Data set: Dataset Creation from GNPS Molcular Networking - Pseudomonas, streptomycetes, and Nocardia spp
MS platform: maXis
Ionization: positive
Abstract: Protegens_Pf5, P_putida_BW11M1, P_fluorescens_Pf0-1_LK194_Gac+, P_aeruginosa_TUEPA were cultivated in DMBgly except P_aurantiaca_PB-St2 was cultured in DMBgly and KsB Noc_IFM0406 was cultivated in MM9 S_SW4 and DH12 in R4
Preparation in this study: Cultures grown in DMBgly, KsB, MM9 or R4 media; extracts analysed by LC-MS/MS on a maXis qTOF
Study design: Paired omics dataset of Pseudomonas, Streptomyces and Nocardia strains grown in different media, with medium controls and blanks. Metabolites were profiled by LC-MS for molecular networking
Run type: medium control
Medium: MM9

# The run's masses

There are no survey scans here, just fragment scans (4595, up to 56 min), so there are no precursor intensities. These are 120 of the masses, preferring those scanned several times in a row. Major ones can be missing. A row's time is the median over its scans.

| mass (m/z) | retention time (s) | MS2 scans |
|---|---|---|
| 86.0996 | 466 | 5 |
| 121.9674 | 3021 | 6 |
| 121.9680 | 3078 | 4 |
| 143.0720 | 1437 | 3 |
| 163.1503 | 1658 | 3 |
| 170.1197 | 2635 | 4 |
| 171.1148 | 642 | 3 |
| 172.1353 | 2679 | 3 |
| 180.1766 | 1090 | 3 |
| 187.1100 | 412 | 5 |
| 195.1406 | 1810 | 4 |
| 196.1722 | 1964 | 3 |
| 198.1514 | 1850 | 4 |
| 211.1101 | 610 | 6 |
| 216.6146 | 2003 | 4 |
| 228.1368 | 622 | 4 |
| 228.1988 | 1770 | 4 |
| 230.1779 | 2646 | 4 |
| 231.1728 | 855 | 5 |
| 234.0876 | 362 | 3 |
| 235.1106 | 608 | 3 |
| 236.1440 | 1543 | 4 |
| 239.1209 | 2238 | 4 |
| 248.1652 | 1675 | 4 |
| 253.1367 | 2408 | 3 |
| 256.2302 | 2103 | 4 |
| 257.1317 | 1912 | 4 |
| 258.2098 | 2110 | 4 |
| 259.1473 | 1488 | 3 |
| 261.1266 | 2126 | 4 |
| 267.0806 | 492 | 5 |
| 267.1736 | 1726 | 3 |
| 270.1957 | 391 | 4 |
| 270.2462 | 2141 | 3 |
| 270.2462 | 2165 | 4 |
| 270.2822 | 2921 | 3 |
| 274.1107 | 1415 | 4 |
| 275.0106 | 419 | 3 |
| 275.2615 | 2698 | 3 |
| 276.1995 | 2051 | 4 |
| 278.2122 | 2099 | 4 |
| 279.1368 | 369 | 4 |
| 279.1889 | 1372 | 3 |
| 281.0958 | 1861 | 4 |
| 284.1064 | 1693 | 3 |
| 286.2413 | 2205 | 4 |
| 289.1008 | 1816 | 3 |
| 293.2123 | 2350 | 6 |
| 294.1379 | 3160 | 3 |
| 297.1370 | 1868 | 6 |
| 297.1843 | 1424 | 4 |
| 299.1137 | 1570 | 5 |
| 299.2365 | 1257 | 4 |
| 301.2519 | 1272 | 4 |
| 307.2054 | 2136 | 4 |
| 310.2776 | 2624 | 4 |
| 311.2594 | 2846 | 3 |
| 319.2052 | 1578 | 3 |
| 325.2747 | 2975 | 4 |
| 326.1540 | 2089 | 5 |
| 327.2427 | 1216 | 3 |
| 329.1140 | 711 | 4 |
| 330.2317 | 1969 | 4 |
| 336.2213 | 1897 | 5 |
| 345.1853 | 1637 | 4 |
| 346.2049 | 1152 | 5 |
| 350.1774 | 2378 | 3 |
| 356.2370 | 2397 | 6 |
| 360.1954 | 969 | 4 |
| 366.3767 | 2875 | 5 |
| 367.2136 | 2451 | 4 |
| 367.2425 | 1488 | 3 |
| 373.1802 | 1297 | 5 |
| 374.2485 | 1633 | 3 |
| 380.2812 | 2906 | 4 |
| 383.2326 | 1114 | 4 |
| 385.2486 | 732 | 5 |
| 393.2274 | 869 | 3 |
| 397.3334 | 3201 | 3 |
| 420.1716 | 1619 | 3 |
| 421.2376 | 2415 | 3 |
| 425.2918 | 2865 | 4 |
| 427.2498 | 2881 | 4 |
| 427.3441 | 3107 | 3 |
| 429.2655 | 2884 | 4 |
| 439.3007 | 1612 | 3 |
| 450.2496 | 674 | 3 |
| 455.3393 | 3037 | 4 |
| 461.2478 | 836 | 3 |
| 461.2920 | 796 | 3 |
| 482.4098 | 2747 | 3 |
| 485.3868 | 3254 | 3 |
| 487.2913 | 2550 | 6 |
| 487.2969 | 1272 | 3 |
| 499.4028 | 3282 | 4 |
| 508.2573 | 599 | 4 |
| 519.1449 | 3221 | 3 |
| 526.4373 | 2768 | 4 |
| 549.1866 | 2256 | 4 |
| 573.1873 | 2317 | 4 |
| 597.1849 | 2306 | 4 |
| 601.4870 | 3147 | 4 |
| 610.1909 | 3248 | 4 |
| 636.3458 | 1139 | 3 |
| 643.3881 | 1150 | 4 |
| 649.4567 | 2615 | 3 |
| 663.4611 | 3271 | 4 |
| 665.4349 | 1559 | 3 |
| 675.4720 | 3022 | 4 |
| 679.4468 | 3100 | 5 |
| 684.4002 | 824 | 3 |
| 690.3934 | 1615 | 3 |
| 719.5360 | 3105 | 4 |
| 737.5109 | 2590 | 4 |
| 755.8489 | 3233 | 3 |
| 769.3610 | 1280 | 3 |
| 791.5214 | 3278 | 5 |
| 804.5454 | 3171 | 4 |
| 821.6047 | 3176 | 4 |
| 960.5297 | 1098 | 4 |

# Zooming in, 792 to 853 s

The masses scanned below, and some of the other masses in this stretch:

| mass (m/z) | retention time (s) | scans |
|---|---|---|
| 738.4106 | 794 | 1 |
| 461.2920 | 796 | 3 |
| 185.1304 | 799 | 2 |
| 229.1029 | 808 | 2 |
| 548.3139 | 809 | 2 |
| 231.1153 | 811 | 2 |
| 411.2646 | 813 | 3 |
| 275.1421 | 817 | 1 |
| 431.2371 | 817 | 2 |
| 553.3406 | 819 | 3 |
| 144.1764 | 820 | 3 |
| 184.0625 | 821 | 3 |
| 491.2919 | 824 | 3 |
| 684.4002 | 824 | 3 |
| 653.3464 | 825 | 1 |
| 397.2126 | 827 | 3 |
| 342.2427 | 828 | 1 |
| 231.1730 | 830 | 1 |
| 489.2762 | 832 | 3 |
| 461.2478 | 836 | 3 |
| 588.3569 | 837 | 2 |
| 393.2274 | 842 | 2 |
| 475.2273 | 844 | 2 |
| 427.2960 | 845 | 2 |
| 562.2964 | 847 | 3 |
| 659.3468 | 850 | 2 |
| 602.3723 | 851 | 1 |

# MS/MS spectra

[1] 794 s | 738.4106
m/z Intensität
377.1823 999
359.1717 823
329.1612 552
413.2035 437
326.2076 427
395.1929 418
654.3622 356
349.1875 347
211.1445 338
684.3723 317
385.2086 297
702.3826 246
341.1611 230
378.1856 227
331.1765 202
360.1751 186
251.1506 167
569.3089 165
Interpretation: Neutral losses: 2 H2O to 702.3826, 3 H2O to 684.3723.

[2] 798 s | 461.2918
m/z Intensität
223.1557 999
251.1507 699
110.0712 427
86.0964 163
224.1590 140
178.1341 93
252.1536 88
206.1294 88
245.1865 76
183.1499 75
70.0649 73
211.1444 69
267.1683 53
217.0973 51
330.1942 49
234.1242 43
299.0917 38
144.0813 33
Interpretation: By mass alone: 110.0712 C5H8N3+, 86.0964 C5H12N+, 70.0649 C4H8N+. Commonly read as 110.0712 (histidine immonium), 86.0964 (leucine or isoleucine immonium), though other structures fit.

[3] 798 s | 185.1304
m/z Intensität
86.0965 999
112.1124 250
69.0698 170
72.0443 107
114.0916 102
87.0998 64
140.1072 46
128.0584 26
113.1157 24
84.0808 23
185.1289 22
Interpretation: Fragment formulas: 112.1124 C7H14N+, 86.0965 C5H12N+. The ion is C9H17N2O2+.

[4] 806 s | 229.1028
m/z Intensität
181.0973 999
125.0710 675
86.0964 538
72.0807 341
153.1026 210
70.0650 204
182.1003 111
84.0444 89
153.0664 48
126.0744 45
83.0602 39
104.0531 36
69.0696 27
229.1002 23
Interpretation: Ion C10H17N2O2S+, likely [M+H]+ of C10H16N2O2S; structure open.
Possible structures for C10H16N2O2S [M+H]+ (probability): cyclo(methionylpropyl), CSCCC1NC(=O)C2CCCN2C1=O 46%; none of these 54%

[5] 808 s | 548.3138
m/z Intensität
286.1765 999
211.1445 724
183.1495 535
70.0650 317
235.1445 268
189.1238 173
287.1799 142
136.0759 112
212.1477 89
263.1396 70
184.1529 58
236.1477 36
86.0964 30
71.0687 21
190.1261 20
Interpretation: The ion is C27H42N5O7+.

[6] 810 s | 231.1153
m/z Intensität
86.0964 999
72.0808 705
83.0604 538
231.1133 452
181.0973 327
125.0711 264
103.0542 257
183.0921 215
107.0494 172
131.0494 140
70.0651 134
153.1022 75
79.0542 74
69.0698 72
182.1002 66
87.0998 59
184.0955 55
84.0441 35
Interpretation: Assigned ions: 181.0973 C9H13N2O2+, 83.0604 C4H7N2+, 72.0808 C4H10N+. Ion C13H15N2O2+, likely [M+H]+ of C13H14N2O2; structure open.
Possible structures for C13H14N2O2 [M+H]+ (probability): 2-(2-methylimidazol-1-yl)-3-phenylpropanoic acid, Cc1nccn1C(Cc1ccccc1)C(=O)O 26%; 2-(4-methylimidazol-1-yl)-3-phenylpropanoic acid, Cc1cn(C(Cc2ccccc2)C(=O)O)cn1 4%; none of these 70%

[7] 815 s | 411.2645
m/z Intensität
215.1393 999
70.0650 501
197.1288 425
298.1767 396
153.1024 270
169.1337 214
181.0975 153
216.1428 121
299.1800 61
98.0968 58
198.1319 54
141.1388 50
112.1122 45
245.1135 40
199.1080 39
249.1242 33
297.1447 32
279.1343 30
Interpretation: Ion C20H35N4O5+, likely [M+H]+ of C20H34N4O5; structure open.

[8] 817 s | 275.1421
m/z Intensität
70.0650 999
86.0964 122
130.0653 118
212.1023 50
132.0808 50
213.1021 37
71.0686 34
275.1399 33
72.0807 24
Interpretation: Assigned ions: 132.0808 C9H10N+, 130.0653 C9H8N+, 86.0964 C5H12N+, 70.0650 C4H8N+. Ion C15H19N2O3+, likely [M+H]+ of C15H18N2O3; structure open.

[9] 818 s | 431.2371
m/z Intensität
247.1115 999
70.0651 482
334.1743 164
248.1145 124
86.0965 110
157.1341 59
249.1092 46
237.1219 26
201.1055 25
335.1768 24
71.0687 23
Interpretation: Fragment formulas: 247.1115 C10H19N2O3S+, 70.0651 C4H8N+. Ion C19H35N4O5S+, likely [M+H]+ of C19H34N4O5S; structure open.
Possible structures for C19H34N4O5S [M+H]+ (probability): CCC(C)C(NC(=O)C(C)N)C(=O)N1CCCC1C(=O)NC(CCSC)C(=O)O 26%; CSCCC(NC(=O)C1CCCN1C(=O)C(CC(C)C)NC(=O)C(C)N)C(=O)O 16%; none of these 58%

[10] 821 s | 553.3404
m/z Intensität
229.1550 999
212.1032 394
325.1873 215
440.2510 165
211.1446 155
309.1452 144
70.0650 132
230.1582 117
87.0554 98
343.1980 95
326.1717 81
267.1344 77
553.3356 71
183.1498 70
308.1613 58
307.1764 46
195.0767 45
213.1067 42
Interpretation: Assigned product ions: 325.1873 C15H25N4O4+, 229.1550 C11H21N2O3+, 212.1032 C9H14N3O3+. Ion C26H45N6O7+, likely [M+H]+ of C26H44N6O7; structure open.

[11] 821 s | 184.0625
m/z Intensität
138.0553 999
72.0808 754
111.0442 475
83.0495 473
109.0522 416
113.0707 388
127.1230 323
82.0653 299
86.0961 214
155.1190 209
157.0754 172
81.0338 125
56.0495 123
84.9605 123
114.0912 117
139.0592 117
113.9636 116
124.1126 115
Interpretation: Neutral losses: CH2O2 to 138.0553. Ion C8H10NO4+, likely [M+H]+ of C8H9NO4; structure open.

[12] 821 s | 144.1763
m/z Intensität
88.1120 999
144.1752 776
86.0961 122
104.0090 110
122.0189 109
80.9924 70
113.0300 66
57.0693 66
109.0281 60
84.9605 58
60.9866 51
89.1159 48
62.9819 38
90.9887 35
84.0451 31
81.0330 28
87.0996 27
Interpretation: Neutral losses: C4H8 to 88.1120. Peaks explained: 88.1120 C5H14N+, 86.0961 C5H12N+, 57.0693 C4H9+. Best ion formula, uncertain: C9H22N+. Likely class: Organonitrogen compounds.

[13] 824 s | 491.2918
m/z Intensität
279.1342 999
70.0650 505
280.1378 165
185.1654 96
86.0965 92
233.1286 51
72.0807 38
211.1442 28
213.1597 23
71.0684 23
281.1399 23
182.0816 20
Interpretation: Peaks explained: 279.1342 C14H19N2O4+, 185.1654 C10H21N2O+, 86.0965 C5H12N+, 70.0650 C4H8N+. Ion C25H39N4O6+, likely [M+H]+ of C25H38N4O6; structure open.
Possible structures for C25H38N4O6 [M+H]+ (probability): CCC(C)C(NC(=O)C(N)C(C)C)C(=O)N1CCCC1C(=O)NC(Cc1ccc(O)cc1)C(=O)O (in silico) 5%; CC(C)CC(N)C(=O)NC(C(=O)N1CCCC1C(=O)NC(Cc1ccc(O)cc1)C(=O)O)C(C)C (in silico) 3%; CCC(C)C(N)C(=O)NC(C(=O)N1CCCC1C(=O)NC(Cc1ccc(O)cc1)C(=O)O)C(C)C (in silico) 3%; CC(C)CC(NC(=O)C(N)C(C)C)C(=O)N1CCCC1C(=O)NC(Cc1ccc(O)cc1)C(=O)O (in silico) 3%; none of these 86%

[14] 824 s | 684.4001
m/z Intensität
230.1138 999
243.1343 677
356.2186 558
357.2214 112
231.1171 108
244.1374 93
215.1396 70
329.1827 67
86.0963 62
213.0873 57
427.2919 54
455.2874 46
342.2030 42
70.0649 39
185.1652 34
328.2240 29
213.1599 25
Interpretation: Ion C31H54N7O10+, likely [M+H]+ of C31H53N7O10; structure open.

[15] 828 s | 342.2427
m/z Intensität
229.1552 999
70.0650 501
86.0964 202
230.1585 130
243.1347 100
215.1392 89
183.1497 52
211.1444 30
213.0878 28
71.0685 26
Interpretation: Assigned ions: 229.1552 C11H21N2O3+, 70.0650 C4H8N+. diprotin A, CCC(C)C(N)C(=O)N1CCCC1C(=O)NC(C(=O)O)C(C)CC or a close isomer (C17H31N3O4, [M+H]+).
Possible structures for C17H31N3O4 [M+H]+ (probability): diprotin A, CCC(C)C(N)C(=O)N1CCCC1C(=O)NC(C(=O)O)C(C)CC 15%; Leu-Pro-Ile, CCC(C)C(NC(=O)C1CCCN1C(=O)C(N)CC(C)C)C(=O)O 4%; Ile-Pro-Leu, CCC(C)C(N)C(=O)N1CCCC1C(=O)NC(CC(C)C)C(=O)O 4%; none of these 77%

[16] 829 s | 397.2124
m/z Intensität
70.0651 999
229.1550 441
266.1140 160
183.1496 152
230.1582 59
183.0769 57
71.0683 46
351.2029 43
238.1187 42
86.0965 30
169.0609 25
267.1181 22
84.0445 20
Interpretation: Ion C18H29N4O6+, likely [M+H]+ of C18H28N4O6; structure open. Likely class: Polypeptides.
Possible structures for C18H28N4O6 [M+H]+ (probability): CCC(C)C(NC(=O)C1CCCN1C(=O)CNC(=O)C1CCC(=O)N1)C(=O)O (in silico) 11%; CC(C)CC(NC(=O)C1CCCN1C(=O)CNC(=O)C1CCC(=O)N1)C(=O)O (in silico) 3%; none of these 86%

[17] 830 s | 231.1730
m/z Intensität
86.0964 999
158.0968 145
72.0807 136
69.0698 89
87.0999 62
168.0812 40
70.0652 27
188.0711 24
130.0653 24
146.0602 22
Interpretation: Assigned product ions: 86.0964 C5H12N+, 72.0807 C4H10N+, 69.0698 C5H9+. Tentatively H-Ile-Val-OH, CCC(C)C(N)C(=O)NC(C(=O)O)C(C)C or a related isomer (C11H22N2O3, [M+H]+).
Possible structures for C11H22N2O3 [M+H]+ (probability): H-Ile-Val-OH, CCC(C)C(N)C(=O)NC(C(=O)O)C(C)C 30%; Leucylvaline, CC(C)CC(N)C(=O)NC(C(=O)O)C(C)C 6%; none of these 64%

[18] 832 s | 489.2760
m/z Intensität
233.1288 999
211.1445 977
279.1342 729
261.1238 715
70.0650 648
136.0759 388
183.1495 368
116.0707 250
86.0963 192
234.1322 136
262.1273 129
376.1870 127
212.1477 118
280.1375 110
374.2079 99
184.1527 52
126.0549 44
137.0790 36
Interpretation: Peaks explained: 233.1288 C13H17N2O2+, 211.1445 C11H19N2O2+. Tentatively CC(C)CC(N)C(=O)N1CCCC1C(=O)NC(Cc1ccc(O)cc1)C(=O)N1CCCC1C(=O)O or a related isomer (C25H36N4O6, [M+H]+).
Possible structures for C25H36N4O6 [M+H]+ (probability): CC(C)CC(N)C(=O)N1CCCC1C(=O)NC(Cc1ccc(O)cc1)C(=O)N1CCCC1C(=O)O 34%; CCC(C)C(N)C(=O)N1CCCC1C(=O)NC(Cc1ccc(O)cc1)C(=O)N1CCCC1C(=O)O (in silico) 6%; none of these 60%

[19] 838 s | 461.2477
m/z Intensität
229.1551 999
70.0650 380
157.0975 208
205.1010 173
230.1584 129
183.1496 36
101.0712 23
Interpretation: The ion is C20H37N4O6S+. Likely class: Carboxylic acids and derivatives.

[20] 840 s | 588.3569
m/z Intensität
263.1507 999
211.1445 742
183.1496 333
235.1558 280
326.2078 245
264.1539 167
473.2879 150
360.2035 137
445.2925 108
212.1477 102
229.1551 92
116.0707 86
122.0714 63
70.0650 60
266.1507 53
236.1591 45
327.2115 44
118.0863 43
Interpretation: Best ion formula, uncertain: C29H46N7O6+.

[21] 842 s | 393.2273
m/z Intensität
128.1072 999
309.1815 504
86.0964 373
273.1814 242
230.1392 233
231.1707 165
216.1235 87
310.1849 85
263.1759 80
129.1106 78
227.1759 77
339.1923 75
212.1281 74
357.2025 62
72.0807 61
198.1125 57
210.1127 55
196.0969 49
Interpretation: Neutral losses: C6H10O5 to 231.1707. Best ion formula, uncertain: C17H33N2O8+.

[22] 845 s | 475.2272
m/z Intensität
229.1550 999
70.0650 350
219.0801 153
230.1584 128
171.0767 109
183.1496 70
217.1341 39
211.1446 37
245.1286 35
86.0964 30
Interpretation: Assigned product ions: 229.1550 C11H21N2O3+, 70.0650 C4H8N+. The ion is C20H35N4O7S+.

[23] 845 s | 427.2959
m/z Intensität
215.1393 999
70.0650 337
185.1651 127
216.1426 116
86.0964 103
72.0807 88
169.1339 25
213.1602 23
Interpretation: Ion C21H39N4O5+, likely [M+H]+ of C21H38N4O5; structure open.
Possible structures for C21H38N4O5 [M+H]+ (probability): CC(C)CC(NC(=O)C(N)C(C)C)C(=O)N1CCCC1C(=O)NC(C(=O)O)C(C)C 15%; CCC(C)C(NC(=O)C(N)C(C)C)C(=O)N1CCCC1C(=O)NC(C(=O)O)C(C)C (in silico) 7%; none of these 78%

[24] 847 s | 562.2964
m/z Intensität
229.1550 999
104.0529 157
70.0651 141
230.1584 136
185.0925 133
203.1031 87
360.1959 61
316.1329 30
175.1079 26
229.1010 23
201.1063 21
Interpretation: Ion C24H44N5O8S+, likely [M+H]+ of C24H43N5O8S; structure open.
Possible structures for C24H43N5O8S [M+H]+ (probability): CSCCC(NC(=O)C(NC(=O)C(N)C(C)O)C(C)O)C(=O)N1CCCC1C(=O)NC(CC(C)C)C(=O)O (in silico) 7%; CCC(C)C(NC(=O)C1CCCN1C(=O)C(CCSC)NC(=O)C(NC(=O)C(N)C(C)O)C(C)O)C(=O)O (in silico) 5%; none of these 88%

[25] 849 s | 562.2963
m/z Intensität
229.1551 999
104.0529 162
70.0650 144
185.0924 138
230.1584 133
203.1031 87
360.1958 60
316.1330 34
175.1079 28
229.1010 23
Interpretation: Peaks explained: 360.1958 C16H30N3O4S+, 229.1551 C11H21N2O3+, 203.1031 C8H15N2O4+, 185.0924 C8H13N2O3+, 104.0529 C4H10NS+, 70.0650 C4H8N+. Ion C24H44N5O8S+, likely [M+H]+ of C24H43N5O8S; structure open.
Possible structures for C24H43N5O8S [M+H]+ (probability): CSCCC(NC(=O)C(NC(=O)C(N)C(C)O)C(C)O)C(=O)N1CCCC1C(=O)NC(CC(C)C)C(=O)O (in silico) 7%; CCC(C)C(NC(=O)C1CCCN1C(=O)C(CCSC)NC(=O)C(NC(=O)C(N)C(C)O)C(C)O)C(=O)O (in silico) 5%; none of these 88%

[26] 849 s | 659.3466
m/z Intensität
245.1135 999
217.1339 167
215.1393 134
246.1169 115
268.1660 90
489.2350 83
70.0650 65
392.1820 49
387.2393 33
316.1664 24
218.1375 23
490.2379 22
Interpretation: Assigned product ions: 245.1135 C10H17N2O5+, 217.1339 C13H17N2O+, 215.1393 C10H19N2O3+. [M+H]+ of C32H46N6O9; probably CC(NC(=O)C(N)C(C)C)C(=O)N1CCCC1C(=O)NC(Cc1ccccc1)C(=O)N1CCCC1C(=O)NC(CCC(=O)O)C(=O)O or a near isomer.

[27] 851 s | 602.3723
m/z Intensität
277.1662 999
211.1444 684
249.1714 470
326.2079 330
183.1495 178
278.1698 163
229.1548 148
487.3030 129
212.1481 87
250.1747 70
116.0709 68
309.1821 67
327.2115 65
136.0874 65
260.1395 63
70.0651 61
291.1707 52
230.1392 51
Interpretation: Ion C30H48N7O6+, likely [M+H]+ of C30H47N7O6; structure open.

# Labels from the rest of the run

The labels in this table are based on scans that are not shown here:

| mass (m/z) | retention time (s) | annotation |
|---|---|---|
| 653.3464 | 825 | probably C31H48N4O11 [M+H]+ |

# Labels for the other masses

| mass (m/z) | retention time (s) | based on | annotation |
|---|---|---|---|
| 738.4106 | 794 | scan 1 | unassigned |
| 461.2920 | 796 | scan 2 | unassigned |
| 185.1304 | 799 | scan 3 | C9H17N2O2+ |
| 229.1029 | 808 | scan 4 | probably C10H16N2O2S [M+H]+ |
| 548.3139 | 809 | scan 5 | C27H42N5O7+ |
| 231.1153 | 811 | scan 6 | probably C13H14N2O2 [M+H]+ |
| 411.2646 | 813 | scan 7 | probably C20H34N4O5 [M+H]+ |
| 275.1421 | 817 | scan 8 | probably C15H18N2O3 [M+H]+ |
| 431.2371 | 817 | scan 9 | probably C19H34N4O5S [M+H]+ |
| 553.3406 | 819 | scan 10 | probably C26H44N6O7 [M+H]+ |
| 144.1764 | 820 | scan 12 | tentatively C9H22N+ |
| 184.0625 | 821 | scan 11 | probably C8H9NO4 [M+H]+ |
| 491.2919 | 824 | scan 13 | probably C25H38N4O6 [M+H]+ |
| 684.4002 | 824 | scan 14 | probably C31H53N7O10 [M+H]+ |
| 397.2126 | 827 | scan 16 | probably C18H28N4O6 [M+H]+ |
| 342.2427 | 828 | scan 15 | diprotin A or an isomer, C17H31N3O4 [M+H]+ |
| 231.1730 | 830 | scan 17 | tentatively H-Ile-Val-OH or an isomer, C11H22N2O3 [M+H]+ |
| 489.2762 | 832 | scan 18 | tentatively CC(C)CC(N)C(=O)N1CCCC1C(=O)NC(Cc1ccc(O)cc1)C(=O)N1CCCC1C(=O)O or an isomer, C25H36N4O6 [M+H]+ |
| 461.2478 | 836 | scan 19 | C20H37N4O6S+ |
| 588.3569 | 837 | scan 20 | tentatively C29H46N7O6+ |
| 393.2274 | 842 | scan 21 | tentatively C17H33N2O8+ |
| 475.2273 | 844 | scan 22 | C20H35N4O7S+ |
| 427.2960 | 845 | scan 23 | probably C21H38N4O5 [M+H]+ |
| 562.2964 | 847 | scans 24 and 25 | probably C24H43N5O8S [M+H]+ |
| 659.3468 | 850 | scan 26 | likely CC(NC(=O)C(N)C(C)C)C(=O)N1CCCC1C(=O)NC(Cc1ccccc1)C(=O)N1CCCC1C(=O)NC(CCC(=O)O)C(=O)O or an isomer, C32H46N6O9 [M+H]+ |
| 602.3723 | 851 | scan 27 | probably C30H47N7O6 [M+H]+ |